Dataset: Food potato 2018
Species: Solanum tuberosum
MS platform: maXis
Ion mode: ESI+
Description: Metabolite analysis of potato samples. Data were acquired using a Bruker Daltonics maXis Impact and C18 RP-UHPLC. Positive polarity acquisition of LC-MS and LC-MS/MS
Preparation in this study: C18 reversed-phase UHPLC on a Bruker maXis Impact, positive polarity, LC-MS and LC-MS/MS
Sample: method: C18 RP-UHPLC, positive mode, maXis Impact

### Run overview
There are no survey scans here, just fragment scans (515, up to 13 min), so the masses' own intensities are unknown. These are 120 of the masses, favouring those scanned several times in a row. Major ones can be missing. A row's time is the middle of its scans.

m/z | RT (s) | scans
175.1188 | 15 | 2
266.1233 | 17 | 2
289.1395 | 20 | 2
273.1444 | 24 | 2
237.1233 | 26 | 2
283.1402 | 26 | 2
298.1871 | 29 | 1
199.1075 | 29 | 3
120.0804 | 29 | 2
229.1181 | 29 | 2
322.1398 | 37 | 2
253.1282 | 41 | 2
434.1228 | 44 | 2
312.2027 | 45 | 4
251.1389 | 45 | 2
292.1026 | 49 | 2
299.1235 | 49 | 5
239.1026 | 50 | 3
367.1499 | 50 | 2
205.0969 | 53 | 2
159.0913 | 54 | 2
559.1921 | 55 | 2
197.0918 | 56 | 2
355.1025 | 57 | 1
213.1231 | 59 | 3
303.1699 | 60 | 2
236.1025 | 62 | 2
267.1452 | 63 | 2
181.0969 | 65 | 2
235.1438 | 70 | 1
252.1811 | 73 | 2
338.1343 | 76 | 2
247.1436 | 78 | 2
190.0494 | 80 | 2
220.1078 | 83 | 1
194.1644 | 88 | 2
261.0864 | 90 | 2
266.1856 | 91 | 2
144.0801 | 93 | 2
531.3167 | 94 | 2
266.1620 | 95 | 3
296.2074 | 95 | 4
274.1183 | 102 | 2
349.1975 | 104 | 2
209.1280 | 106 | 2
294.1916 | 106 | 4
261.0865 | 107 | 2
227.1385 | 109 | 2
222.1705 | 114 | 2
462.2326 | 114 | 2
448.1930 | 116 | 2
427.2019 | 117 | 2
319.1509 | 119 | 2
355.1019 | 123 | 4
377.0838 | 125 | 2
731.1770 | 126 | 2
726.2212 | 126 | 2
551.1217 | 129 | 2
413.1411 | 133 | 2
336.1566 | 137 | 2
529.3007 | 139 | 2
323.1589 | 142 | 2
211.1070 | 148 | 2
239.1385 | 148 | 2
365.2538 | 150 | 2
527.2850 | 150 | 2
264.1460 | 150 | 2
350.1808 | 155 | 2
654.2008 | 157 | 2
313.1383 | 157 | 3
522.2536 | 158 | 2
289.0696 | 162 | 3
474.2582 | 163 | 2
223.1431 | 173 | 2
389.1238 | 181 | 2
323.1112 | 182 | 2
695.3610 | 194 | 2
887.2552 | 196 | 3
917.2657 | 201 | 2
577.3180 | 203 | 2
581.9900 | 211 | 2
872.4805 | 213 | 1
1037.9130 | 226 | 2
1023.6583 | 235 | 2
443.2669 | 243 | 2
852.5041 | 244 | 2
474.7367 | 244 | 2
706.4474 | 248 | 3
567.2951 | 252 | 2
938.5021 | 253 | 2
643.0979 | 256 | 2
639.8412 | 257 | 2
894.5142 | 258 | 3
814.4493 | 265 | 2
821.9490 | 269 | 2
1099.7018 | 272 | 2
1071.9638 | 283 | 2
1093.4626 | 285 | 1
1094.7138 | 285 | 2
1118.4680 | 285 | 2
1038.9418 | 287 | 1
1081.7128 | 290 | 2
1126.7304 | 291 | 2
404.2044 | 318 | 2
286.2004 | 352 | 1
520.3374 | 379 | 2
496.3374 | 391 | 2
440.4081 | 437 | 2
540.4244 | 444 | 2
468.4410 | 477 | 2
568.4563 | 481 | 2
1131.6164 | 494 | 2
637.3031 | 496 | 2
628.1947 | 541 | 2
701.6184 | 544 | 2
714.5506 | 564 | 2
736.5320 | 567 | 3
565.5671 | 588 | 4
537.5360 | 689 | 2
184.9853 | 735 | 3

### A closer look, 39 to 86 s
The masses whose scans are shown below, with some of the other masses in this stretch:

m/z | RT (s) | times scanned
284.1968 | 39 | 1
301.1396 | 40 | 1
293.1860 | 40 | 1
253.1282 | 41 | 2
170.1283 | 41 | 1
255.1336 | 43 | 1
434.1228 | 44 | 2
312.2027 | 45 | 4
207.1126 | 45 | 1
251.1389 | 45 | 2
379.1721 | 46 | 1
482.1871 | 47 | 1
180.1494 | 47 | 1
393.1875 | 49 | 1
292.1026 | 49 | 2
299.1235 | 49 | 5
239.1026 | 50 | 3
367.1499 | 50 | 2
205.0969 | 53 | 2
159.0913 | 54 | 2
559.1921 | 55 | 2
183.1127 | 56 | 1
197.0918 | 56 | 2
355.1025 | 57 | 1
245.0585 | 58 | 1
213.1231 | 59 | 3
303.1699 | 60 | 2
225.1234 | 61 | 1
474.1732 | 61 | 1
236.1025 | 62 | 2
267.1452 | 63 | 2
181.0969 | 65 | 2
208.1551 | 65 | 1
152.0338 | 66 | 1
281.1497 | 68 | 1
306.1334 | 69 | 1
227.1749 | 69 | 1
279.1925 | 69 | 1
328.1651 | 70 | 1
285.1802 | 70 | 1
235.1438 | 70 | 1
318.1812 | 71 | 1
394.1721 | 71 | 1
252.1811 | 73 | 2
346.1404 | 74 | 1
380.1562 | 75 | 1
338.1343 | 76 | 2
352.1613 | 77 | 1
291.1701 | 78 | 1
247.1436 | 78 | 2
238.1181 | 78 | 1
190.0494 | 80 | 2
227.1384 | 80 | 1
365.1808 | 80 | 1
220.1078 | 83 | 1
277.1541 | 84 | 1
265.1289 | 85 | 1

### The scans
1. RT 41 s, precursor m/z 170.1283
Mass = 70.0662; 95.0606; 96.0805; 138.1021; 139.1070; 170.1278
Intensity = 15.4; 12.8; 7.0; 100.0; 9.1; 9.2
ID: Likely formula C8H15N3O ([M+H]+, ion C8H16N3O+).
Annotated peaks: m/z 170.1278 C8H16N3O+ (precursor); m/z 138.1021 C7H12N3+ (loss of CH4O); m/z 96.0805 C6H10N+ (loss of C2H6N2O); m/z 95.0606 C5H7N2+ (loss of C3H9NO)

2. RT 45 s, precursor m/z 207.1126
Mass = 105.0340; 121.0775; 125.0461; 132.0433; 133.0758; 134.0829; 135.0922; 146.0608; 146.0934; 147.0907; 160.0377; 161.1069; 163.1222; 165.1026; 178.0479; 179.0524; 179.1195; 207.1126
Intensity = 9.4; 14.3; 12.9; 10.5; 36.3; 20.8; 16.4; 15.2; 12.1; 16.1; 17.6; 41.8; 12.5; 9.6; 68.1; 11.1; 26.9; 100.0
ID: Likely formula C11H14N2O2 ([M+H]+, ion C11H15N2O2+).
Annotated peaks: m/z 207.1126 C11H15N2O2+ (precursor); m/z 165.1026 C9H13N2O+ (loss of C2H2O); m/z 163.1222 C10H15N2+ (loss of CO2); m/z 161.1069 C10H13N2+ (loss of CH2O2); m/z 147.0907 C9H11N2+ (loss of C2H4O2); m/z 146.0608 C9H8NO+ (loss of C2H7NO); m/z 135.0922 C8H11N2+ (loss of C3H4O2); m/z 133.0758 C8H9N2+ (loss of C3H6O2); m/z 132.0433 C8H6NO+ (loss of C3H9NO); m/z 105.0340 C7H5O+

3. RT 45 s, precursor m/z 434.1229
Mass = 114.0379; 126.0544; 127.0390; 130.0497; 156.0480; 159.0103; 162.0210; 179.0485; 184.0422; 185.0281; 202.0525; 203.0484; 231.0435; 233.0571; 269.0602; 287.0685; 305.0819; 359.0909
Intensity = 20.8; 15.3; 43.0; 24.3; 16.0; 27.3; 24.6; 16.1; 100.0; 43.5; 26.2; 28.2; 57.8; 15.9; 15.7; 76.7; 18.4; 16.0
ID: Likely formula C16H23N3O9S ([M+H]+, ion C16H24N3O9S+). Class: Carboxylic acids and derivatives.
Annotated peaks: m/z 359.0909 C14H19N2O7S+ (loss of C2H5NO2); m/z 287.0685 C11H15N2O5S+; m/z 202.0525 C8H12NO3S+; m/z 185.0281 C4H9O8+; m/z 184.0422 C8H10NO2S+; m/z 162.0210 C5H8NO3S+; m/z 159.0103 C6H7O3S+; m/z 156.0480 C7H10NOS+; m/z 130.0497 C5H8NO3+; m/z 127.0390 C6H7O3+; m/z 126.0544 C6H8NO2+; m/z 114.0379 C5H8NS+

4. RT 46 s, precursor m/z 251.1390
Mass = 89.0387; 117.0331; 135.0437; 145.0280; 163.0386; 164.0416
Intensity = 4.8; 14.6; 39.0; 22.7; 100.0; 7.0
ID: Likely Caffeoyl putrescin, NCCCCNC(=O)C=Cc1ccc(O)c(O)c1 (C13H18N2O3, [M+H]+). Class: Cinnamic acids and derivatives.
Ranked candidates for C13H18N2O3 [M+H]+: Caffeoyl putrescin, NCCCCNC(=O)C=Cc1ccc(O)c(O)c1 88%; something else 12%
Annotated peaks: m/z 163.0386 C9H7O3+ caffeoyl acylium; m/z 135.0437 C8H7O2+ (*C=Cc1ccc(O)c(O)c1); m/z 117.0331 C8H5O+; m/z 89.0387 C7H5+

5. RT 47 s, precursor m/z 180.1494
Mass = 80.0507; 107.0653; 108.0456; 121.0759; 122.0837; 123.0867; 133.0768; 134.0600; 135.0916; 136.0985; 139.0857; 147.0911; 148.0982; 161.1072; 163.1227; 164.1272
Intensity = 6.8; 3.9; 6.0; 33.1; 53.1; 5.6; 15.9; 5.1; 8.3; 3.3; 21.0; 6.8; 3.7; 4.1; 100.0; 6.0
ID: Likely formula C10H17N3 ([M+H]+, ion C10H18N3+).
Annotated peaks: m/z 163.1227 C10H15N2+ (loss of NH3); m/z 135.0916 C8H11N2+ (loss of C2H7N); m/z 121.0759 C7H9N2+ (loss of C3H9N)

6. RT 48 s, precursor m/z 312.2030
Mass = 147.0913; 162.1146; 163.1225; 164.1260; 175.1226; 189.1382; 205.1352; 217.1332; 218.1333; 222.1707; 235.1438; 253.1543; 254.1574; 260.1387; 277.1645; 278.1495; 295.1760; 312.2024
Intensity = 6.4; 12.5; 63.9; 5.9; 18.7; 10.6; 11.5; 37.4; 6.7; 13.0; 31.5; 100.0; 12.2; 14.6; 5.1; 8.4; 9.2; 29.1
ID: Tentative composition C14H26N5O3+.
Annotated peaks: m/z 312.2024 C14H26N5O3+ (precursor); m/z 295.1760 C14H23N4O3+ (loss of NH3); m/z 277.1645 C14H21N4O2+ (loss of H2O + NH3); m/z 253.1543 C13H21N2O3+ (loss of CH5N3); m/z 235.1438 C13H19N2O2+ (loss of CH7N3O); m/z 222.1707 C11H20N5+ (loss of C3H6O3); m/z 217.1332 C13H17N2O+; m/z 189.1382 C12H17N2+; m/z 175.1226 C11H15N2+; m/z 163.1225 C10H15N2+; m/z 147.0913 C9H11N2+

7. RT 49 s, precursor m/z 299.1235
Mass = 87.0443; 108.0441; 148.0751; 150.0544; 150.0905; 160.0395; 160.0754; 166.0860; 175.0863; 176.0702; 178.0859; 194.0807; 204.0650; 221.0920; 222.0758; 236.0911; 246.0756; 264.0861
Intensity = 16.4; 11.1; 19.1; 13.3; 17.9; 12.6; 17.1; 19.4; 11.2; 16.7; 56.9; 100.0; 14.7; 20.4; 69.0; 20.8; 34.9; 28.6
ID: Tentative composition C13H19N2O6+.
Annotated peaks: m/z 264.0861 C13H14NO5+ (loss of H2O + NH3); m/z 246.0756 C13H12NO4+ (loss of 2 H2O + NH3); m/z 236.0911 C12H14NO4+ (loss of CH5NO2); m/z 222.0758 C11H12NO4+ (loss of C2H7NO2); m/z 221.0920 C11H13N2O3+ (loss of C2H6O3); m/z 204.0650 C11H10NO3+; m/z 194.0807 C10H12NO3+; m/z 178.0859 C10H12NO2+; m/z 176.0702 C10H10NO2+; m/z 175.0863 C10H11N2O+; m/z 166.0860 C9H12NO2+; m/z 160.0754 C10H10NO+; m/z 160.0395 C9H6NO2+; m/z 150.0905 C9H12NO+; m/z 150.0544 C8H8NO2+; m/z 148.0751 C9H10NO+; m/z 108.0441 C6H6NO+; m/z 87.0443 C4H7O2+

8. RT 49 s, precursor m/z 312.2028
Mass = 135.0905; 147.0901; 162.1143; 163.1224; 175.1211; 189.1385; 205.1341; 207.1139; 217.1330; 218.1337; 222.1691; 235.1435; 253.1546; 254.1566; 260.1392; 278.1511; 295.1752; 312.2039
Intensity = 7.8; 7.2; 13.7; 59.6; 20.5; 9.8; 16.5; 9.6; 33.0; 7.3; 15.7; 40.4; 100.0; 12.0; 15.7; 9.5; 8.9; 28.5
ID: Tentative composition C14H26N5O3+.
Annotated peaks: m/z 312.2039 C14H26N5O3+ (precursor); m/z 295.1752 C14H23N4O3+ (loss of NH3); m/z 253.1546 C13H21N2O3+ (loss of CH5N3); m/z 235.1435 C13H19N2O2+ (loss of CH7N3O); m/z 222.1691 C11H20N5+ (loss of C3H6O3); m/z 217.1330 C13H17N2O+; m/z 205.1341 C12H17N2O+; m/z 189.1385 C12H17N2+; m/z 175.1211 C11H15N2+; m/z 163.1224 C10H15N2+; m/z 147.0901 C9H11N2+; m/z 135.0905 C8H11N2+

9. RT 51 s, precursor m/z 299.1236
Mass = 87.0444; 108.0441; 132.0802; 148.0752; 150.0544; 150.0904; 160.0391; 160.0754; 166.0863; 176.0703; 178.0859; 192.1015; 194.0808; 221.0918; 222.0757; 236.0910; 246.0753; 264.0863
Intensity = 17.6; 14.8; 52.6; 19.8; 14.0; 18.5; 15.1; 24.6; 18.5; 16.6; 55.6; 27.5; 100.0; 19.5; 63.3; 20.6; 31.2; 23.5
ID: Tentative composition C13H19N2O6+.
Annotated peaks: m/z 264.0863 C13H14NO5+ (loss of H2O + NH3); m/z 246.0753 C13H12NO4+ (loss of 2 H2O + NH3); m/z 236.0910 C12H14NO4+ (loss of CH5NO2); m/z 222.0757 C11H12NO4+ (loss of C2H7NO2); m/z 221.0918 C11H13N2O3+ (loss of C2H6O3); m/z 194.0808 C10H12NO3+; m/z 192.1015 C11H14NO2+; m/z 178.0859 C10H12NO2+; m/z 176.0703 C10H10NO2+; m/z 166.0863 C9H12NO2+; m/z 160.0754 C10H10NO+; m/z 160.0391 C9H6NO2+; m/z 150.0904 C9H12NO+; m/z 150.0544 C8H8NO2+; m/z 148.0752 C9H10NO+; m/z 132.0802 C9H10N+; m/z 108.0441 C6H6NO+; m/z 87.0444 C4H7O2+

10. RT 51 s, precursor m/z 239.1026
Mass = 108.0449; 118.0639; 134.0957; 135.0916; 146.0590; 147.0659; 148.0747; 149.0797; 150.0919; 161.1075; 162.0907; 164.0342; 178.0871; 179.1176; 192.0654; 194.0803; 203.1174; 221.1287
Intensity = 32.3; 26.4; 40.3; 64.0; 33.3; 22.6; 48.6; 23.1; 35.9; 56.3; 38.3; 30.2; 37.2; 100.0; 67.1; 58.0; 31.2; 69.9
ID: Likely formula C11H14N2O4 ([M+H]+, ion C11H15N2O4+).
Annotated peaks: m/z 194.0803 C10H12NO3+ (loss of CH3NO); m/z 192.0654 C10H10NO3+ (loss of CH5NO); m/z 164.0342 C8H6NO3+ (loss of C3H9NO); m/z 162.0907 C10H12NO+ (loss of CH3NO3); m/z 161.1075 C10H13N2+ (loss of CH2O4); m/z 150.0919 C9H12NO+ (loss of C2H3NO3); m/z 148.0747 C9H10NO+ (loss of C2H5NO3); m/z 147.0659 C6H11O4+ (loss of C5H4N2); m/z 146.0590 C9H8NO+ (loss of C2H7NO3); m/z 135.0916 C8H11N2+; m/z 134.0957 C9H12N+; m/z 118.0639 C8H8N+; m/z 108.0449 C6H6NO+

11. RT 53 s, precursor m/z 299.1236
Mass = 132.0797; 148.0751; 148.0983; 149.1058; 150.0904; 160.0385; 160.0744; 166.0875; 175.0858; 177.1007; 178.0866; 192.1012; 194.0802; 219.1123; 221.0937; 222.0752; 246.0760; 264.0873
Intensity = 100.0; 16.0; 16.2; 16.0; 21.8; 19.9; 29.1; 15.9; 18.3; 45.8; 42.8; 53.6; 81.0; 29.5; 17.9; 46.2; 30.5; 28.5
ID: Tentative composition C13H19N2O6+.
Annotated peaks: m/z 264.0873 C13H14NO5+ (loss of H2O + NH3); m/z 246.0760 C13H12NO4+ (loss of 2 H2O + NH3); m/z 222.0752 C11H12NO4+ (loss of C2H7NO2); m/z 219.1123 C12H15N2O2+ (loss of CH4O4); m/z 194.0802 C10H12NO3+; m/z 192.1012 C11H14NO2+; m/z 178.0866 C10H12NO2+; m/z 177.1007 C10H13N2O+; m/z 175.0858 C10H11N2O+; m/z 160.0744 C10H10NO+; m/z 160.0385 C9H6NO2+; m/z 150.0904 C9H12NO+; m/z 149.1058 C9H13N2+; m/z 148.0751 C9H10NO+; m/z 132.0797 C9H10N+

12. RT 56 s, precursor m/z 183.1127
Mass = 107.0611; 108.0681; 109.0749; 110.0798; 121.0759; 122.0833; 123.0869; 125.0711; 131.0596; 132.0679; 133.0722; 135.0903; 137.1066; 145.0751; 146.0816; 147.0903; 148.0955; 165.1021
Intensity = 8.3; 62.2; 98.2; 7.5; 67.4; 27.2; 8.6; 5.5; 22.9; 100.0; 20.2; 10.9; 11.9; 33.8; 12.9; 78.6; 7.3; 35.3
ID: Likely formula C9H14N2O2 ([M+H]+, ion C9H15N2O2+). Class: Diazines.
Annotated peaks: m/z 165.1021 C9H13N2O+ (loss of H2O); m/z 147.0903 C9H11N2+ (loss of 2 H2O); m/z 137.1066 C8H13N2+ (loss of CH2O2); m/z 135.0903 C8H11N2+ (loss of CH4O2); m/z 131.0596 C8H7N2+; m/z 125.0711 C6H9N2O+ (loss of C3H6O); m/z 121.0759 C7H9N2+ (loss of C2H6O2); m/z 109.0749 C6H9N2+ (loss of C3H6O2); m/z 107.0611 C6H7N2+ (loss of C3H8O2)

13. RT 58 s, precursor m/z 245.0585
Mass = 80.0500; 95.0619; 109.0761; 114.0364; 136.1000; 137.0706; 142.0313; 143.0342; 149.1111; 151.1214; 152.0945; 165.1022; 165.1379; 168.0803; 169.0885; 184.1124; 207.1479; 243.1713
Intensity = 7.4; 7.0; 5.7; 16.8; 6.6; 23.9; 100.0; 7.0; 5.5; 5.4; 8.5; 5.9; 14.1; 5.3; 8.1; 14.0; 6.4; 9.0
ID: Likely formula C9H12N2O4S ([M+H]+, ion C9H13N2O4S+). Class: Carboxylic acids and derivatives.
Annotated peaks: m/z 165.1022 C9H13N2O+ (loss of SO3); m/z 142.0313 C6H8NOS+; m/z 137.0706 C7H9N2O+; m/z 114.0364 C5H8NS+; m/z 109.0761 C6H9N2+; m/z 80.0500 C5H6N+

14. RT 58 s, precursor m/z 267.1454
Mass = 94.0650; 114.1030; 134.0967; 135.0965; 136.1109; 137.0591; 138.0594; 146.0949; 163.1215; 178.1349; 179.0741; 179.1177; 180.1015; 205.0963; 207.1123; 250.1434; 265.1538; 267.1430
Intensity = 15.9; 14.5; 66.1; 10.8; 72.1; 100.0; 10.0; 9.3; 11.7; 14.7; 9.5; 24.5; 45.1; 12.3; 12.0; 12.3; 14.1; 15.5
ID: Likely formula C12H18N4O3 ([M+H]+, ion C12H19N4O3+). This scan alone may not settle the call.
Annotated peaks: m/z 267.1430 C12H19N4O3+ (precursor); m/z 207.1123 C11H15N2O2+ (loss of CH4N2O); m/z 205.0963 C11H13N2O2+ (loss of CH6N2O); m/z 180.1015 C10H14NO2+ (loss of C2H5N3O); m/z 179.1177 C10H15N2O+ (loss of C2H4N2O2); m/z 163.1215 C10H15N2+; m/z 146.0949 C10H12N+; m/z 137.0591 C8H9O2+; m/z 136.1109 C9H14N+; m/z 134.0967 C9H12N+; m/z 114.1030 C5H12N3+; m/z 94.0650 C6H8N+

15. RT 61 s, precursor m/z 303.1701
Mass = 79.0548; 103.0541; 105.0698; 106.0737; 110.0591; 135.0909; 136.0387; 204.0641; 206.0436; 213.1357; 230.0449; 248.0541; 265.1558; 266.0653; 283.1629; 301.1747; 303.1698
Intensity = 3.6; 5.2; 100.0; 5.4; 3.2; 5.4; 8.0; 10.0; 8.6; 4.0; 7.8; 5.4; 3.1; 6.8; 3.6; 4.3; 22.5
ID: Tentative composition C17H23N2O3+.
Annotated peaks: m/z 303.1698 C17H23N2O3+ (precursor); m/z 204.0641 C11H10NO3+ (loss of C6H13N); m/z 136.0387 C7H6NO2+; m/z 135.0909 C8H11N2+; m/z 105.0698 C8H9+; m/z 103.0541 C8H7+

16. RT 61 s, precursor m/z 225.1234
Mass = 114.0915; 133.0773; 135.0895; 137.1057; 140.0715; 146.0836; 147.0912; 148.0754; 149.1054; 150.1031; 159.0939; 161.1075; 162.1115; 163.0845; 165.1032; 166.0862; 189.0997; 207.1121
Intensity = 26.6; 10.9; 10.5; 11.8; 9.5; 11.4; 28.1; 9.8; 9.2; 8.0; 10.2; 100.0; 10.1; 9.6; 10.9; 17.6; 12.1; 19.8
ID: Likely formula C11H16N2O3 ([M+H]+, ion C11H17N2O3+).
Annotated peaks: m/z 207.1121 C11H15N2O2+ (loss of H2O); m/z 166.0862 C9H12NO2+ (loss of C2H5NO); m/z 161.1075 C10H13N2+ (loss of CH2O2 + H2O); m/z 149.1054 C9H13N2+ (loss of C2H4O3); m/z 148.0754 C9H10NO+ (loss of C2H7NO2); m/z 147.0912 C9H11N2+ (loss of C2H6O3); m/z 137.1057 C8H13N2+ (loss of C3H4O3); m/z 114.0915 C6H12NO+

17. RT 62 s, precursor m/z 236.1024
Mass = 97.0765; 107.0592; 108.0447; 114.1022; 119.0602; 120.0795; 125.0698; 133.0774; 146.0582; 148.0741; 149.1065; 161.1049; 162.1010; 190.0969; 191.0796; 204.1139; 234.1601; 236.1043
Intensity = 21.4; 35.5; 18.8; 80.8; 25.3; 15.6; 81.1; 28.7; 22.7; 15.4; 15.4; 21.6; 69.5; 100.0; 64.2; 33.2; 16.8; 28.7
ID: Tentative composition C11H14N3O3+.
Annotated peaks: m/z 236.1043 C11H14N3O3+ (precursor); m/z 191.0796 C10H11N2O2+ (loss of CH3NO); m/z 190.0969 C10H12N3O+ (loss of CH2O2); m/z 162.1010 C9H12N3+ (loss of C2H2O3); m/z 149.1065 C9H13N2+ (loss of C2HNO3); m/z 148.0741 C9H10NO+ (loss of C2H4N2O2); m/z 146.0582 C9H8NO+ (loss of C2H6N2O2); m/z 125.0698 C6H9N2O+; m/z 120.0795 C8H10N+; m/z 119.0602 C7H7N2+; m/z 108.0447 C6H6NO+; m/z 107.0592 C6H7N2+; m/z 97.0765 C5H9N2+

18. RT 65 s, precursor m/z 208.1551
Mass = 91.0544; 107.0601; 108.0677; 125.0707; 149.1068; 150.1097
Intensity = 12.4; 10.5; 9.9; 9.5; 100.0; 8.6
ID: Likely formula C10H17N5 ([M+H]+, ion C10H18N5+).
Annotated peaks: m/z 149.1068 C9H13N2+ (loss of CH5N3); m/z 107.0601 C6H7N2+; m/z 91.0544 C7H7+

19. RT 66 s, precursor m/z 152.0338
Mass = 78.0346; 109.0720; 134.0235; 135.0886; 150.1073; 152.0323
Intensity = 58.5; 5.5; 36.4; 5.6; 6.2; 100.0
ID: Likely formula C7H5NO3 ([M+H]+, ion C7H6NO3+).
Ranked candidates for C7H5NO3 [M+H]+: 2-Nitrosobenzoic acid, O=Nc1ccccc1C(=O)O 35%; 4-imino-3-oxocyclohexa-1,5-diene-1-carboxylic acid, N=C1C=CC(C(=O)O)=CC1=O 6%; 2-(oxomethylidene)-1H-pyridine-4-carboxylic acid, O=C=C1C=C(C(=O)O)C=CN1 4%; something else 55%
Annotated peaks: m/z 152.0323 C7H6NO3+ (precursor); m/z 134.0235 C7H4NO2+ (loss of H2O); m/z 78.0346 C5H4N+ (loss of C2H2O3)

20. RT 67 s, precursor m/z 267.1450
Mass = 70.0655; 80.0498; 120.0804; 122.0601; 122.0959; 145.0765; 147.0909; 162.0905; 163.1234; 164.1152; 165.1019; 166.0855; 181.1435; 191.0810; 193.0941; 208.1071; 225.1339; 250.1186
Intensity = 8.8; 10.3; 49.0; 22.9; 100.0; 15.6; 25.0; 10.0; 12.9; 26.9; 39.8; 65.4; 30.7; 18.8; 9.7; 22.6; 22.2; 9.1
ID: Likely formula C12H18N4O3 ([M+H]+, ion C12H19N4O3+).
Annotated peaks: m/z 250.1186 C12H16N3O3+ (loss of NH3); m/z 225.1339 C10H17N4O2+ (loss of C2H2O); m/z 208.1071 C10H14N3O2+ (loss of C2H5NO); m/z 191.0810 C10H11N2O2+ (loss of C2H8N2O); m/z 181.1435 C9H17N4+ (loss of C3H2O3); m/z 166.0855 C9H12NO2+; m/z 165.1019 C9H13N2O+; m/z 163.1234 C10H15N2+; m/z 162.0905 C10H12NO+; m/z 147.0909 C9H11N2+; m/z 145.0765 C9H9N2+; m/z 122.0959 C8H12N+; m/z 122.0601 C7H8NO+; m/z 120.0804 C8H10N+; m/z 80.0498 C5H6N+; m/z 70.0655 C4H8N+

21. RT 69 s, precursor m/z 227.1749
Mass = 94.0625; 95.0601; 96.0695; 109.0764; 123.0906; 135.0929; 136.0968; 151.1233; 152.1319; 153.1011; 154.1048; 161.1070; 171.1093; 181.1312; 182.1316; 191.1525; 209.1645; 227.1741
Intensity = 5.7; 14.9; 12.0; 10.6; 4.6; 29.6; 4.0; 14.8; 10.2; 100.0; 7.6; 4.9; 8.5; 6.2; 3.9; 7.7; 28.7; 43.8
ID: Likely formula C12H22N2O2 ([M+H]+, ion C12H23N2O2+). Class: Azoles.
Annotated peaks: m/z 227.1741 C12H23N2O2+ (precursor); m/z 209.1645 C12H21N2O+ (loss of H2O); m/z 191.1525 C12H19N2+ (loss of 2 H2O); m/z 181.1312 C10H17N2O+ (loss of C2H6O); m/z 161.1070 C10H13N2+; m/z 153.1011 C8H13N2O+ (loss of C4H10O); m/z 151.1233 C9H15N2+ (loss of C3H8O2); m/z 123.0906 C7H11N2+; m/z 109.0764 C6H9N2+; m/z 95.0601 C5H7N2+

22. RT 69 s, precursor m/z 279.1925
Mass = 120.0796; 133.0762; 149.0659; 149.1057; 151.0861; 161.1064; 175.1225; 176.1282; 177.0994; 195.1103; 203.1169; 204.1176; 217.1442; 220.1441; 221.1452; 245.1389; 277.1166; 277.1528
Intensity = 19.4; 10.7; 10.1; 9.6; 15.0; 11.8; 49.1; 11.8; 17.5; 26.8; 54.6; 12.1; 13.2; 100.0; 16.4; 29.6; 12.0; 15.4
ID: No confident formula. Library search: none.

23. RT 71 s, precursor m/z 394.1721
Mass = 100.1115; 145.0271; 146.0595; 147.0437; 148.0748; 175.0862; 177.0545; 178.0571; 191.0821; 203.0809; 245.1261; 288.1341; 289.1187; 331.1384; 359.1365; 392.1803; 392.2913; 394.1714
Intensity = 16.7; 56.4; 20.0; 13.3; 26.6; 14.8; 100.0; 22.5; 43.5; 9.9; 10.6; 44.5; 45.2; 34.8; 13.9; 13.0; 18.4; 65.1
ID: Losses from the precursor: H2O + NH3 to 359.1365. By mass alone: 100.1115 C6H14N+. No confident formula. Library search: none.

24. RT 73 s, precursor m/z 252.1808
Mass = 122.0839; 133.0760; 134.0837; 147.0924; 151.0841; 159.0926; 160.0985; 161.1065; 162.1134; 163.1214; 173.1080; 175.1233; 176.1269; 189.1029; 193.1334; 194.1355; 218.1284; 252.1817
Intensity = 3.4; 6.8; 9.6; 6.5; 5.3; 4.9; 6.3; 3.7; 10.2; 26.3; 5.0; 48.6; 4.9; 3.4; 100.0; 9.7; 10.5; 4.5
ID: Likely formula C12H21N5O ([M+H]+, ion C12H22N5O+).
Annotated peaks: m/z 252.1817 C12H22N5O+ (precursor); m/z 193.1334 C11H17N2O+ (loss of CH5N3); m/z 175.1233 C11H15N2+ (loss of CH7N3O); m/z 173.1080 C11H13N2+; m/z 163.1214 C10H15N2+ (loss of C2H7N3O); m/z 147.0924 C9H11N2+; m/z 133.0760 C8H9N2+

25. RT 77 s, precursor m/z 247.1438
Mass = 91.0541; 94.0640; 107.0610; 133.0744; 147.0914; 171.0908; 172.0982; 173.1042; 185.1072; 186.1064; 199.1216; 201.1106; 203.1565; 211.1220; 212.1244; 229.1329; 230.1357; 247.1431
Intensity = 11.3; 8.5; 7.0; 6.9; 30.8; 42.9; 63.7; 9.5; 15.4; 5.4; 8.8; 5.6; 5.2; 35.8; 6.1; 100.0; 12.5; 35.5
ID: The ion is C14H19N2O2+.
Annotated peaks: m/z 247.1431 C14H19N2O2+ (precursor); m/z 229.1329 C14H17N2O+ (loss of H2O); m/z 211.1220 C14H15N2+ (loss of 2 H2O); m/z 199.1216 C13H15N2+ (loss of CH4O2); m/z 185.1072 C12H13N2+ (loss of C2H6O2); m/z 171.0908 C11H11N2+ (loss of C3H8O2); m/z 147.0914 C9H11N2+; m/z 133.0744 C8H9N2+; m/z 107.0610 C6H7N2+; m/z 94.0640 C6H8N+; m/z 91.0541 C7H7+

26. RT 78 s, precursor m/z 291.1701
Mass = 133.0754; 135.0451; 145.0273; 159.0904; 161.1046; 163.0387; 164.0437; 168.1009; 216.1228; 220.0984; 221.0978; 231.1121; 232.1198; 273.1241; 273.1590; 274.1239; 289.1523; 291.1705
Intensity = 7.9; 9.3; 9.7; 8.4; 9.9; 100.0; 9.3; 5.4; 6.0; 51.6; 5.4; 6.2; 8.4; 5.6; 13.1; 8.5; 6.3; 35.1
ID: Likely formula C16H22N2O3 ([M+H]+, ion C16H23N2O3+).
Annotated peaks: m/z 291.1705 C16H23N2O3+ (precursor); m/z 273.1590 C16H21N2O2+ (loss of H2O); m/z 231.1121 C13H15N2O2+ (loss of C3H8O); m/z 168.1009 C9H14NO2+; m/z 163.0387 C9H7O3+; m/z 159.0904 C10H11N2+; m/z 145.0273 C9H5O2+; m/z 133.0754 C8H9N2+

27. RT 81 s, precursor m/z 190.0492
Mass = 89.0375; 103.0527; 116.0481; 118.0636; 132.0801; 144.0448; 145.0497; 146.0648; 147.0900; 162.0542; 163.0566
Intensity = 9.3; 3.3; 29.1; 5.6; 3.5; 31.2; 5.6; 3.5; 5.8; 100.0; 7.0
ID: Likely Kynurenic acid, O=C(O)c1cc(=O)c2ccccc2[nH]1 (C10H7NO3, [M+H]+). Class: Quinolines and derivatives.
Ranked candidates for C10H7NO3 [M+H]+: Kynurenic acid, O=C(O)c1cc(=O)c2ccccc2[nH]1 78%; 8-hydroxy-2-quinolinecarboxylic acid, O=C(O)c1ccc2cccc(O)c2n1 5%; something else 17%
Annotated peaks: m/z 162.0542 C9H8NO2+ (loss of CO); m/z 144.0448 C9H6NO+ (loss of CH2O2); m/z 118.0636 C8H8N+ (loss of C2O3); m/z 116.0481 C8H6N+ (loss of C2H2O3); m/z 89.0375 C7H5+

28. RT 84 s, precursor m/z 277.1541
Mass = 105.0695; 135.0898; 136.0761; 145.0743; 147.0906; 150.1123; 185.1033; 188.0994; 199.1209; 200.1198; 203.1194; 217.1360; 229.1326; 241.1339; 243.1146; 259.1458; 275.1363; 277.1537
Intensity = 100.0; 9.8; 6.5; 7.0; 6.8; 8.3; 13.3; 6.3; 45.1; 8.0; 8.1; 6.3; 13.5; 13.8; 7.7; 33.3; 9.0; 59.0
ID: The ion is C15H21N2O3+.
Annotated peaks: m/z 277.1537 C15H21N2O3+ (precursor); m/z 241.1339 C15H17N2O+ (loss of 2 H2O); m/z 229.1326 C14H17N2O+ (loss of CH4O2); m/z 199.1209 C13H15N2+ (loss of C2H6O3); m/z 150.1123 C6H16NO3+; m/z 147.0906 C9H11N2+; m/z 145.0743 C9H9N2+; m/z 136.0761 C8H10NO+; m/z 135.0898 C8H11N2+; m/z 105.0695 C8H9+

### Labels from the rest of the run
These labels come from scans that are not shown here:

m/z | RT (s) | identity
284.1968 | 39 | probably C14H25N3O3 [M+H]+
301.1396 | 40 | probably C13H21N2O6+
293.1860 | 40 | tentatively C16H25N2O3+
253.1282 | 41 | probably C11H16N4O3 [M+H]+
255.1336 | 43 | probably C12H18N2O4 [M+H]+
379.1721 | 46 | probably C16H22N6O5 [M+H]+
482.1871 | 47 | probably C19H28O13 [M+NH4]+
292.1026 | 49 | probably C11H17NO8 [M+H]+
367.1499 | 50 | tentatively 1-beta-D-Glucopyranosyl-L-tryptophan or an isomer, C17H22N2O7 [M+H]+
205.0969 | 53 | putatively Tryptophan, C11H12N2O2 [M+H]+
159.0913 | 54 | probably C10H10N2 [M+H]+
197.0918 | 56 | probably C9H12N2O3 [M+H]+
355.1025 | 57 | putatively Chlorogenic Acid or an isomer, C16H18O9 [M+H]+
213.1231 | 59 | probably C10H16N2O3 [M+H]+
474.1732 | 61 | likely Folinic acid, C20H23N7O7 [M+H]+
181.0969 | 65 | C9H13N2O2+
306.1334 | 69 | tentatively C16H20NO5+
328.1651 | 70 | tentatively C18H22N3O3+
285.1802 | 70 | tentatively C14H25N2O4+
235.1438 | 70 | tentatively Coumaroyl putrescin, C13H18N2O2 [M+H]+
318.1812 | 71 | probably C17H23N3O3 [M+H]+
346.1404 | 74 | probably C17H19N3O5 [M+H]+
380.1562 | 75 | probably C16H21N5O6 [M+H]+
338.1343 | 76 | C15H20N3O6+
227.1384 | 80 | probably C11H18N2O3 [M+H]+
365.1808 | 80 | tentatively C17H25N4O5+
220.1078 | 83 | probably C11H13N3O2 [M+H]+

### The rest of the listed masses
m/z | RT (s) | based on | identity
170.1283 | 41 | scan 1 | probably C8H15N3O [M+H]+
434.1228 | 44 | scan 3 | probably C16H23N3O9S [M+H]+
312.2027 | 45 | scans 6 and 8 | tentatively C14H26N5O3+
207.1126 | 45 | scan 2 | probably C11H14N2O2 [M+H]+
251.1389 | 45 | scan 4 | likely Caffeoyl putrescin, C13H18N2O3 [M+H]+
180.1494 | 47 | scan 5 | probably C10H17N3 [M+H]+
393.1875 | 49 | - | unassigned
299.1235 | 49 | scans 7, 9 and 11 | tentatively C13H19N2O6+
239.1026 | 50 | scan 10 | probably C11H14N2O4 [M+H]+
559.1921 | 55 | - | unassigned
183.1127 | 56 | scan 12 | probably C9H14N2O2 [M+H]+
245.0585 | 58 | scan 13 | probably C9H12N2O4S [M+H]+
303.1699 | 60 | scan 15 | tentatively C17H23N2O3+
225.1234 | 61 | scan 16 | probably C11H16N2O3 [M+H]+
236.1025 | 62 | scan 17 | tentatively C11H14N3O3+
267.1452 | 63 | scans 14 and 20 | probably C12H18N4O3 [M+H]+
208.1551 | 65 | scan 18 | probably C10H17N5 [M+H]+
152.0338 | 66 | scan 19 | probably C7H5NO3 [M+H]+
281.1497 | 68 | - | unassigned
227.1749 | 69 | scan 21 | probably C12H22N2O2 [M+H]+
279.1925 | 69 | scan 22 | unassigned
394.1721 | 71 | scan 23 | unassigned
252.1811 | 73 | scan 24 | probably C12H21N5O [M+H]+
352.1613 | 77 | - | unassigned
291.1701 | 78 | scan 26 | probably C16H22N2O3 [M+H]+
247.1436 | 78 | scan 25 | C14H19N2O2+
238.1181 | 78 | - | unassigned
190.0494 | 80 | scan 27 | likely Kynurenic acid, C10H7NO3 [M+H]+
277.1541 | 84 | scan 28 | C15H21N2O3+
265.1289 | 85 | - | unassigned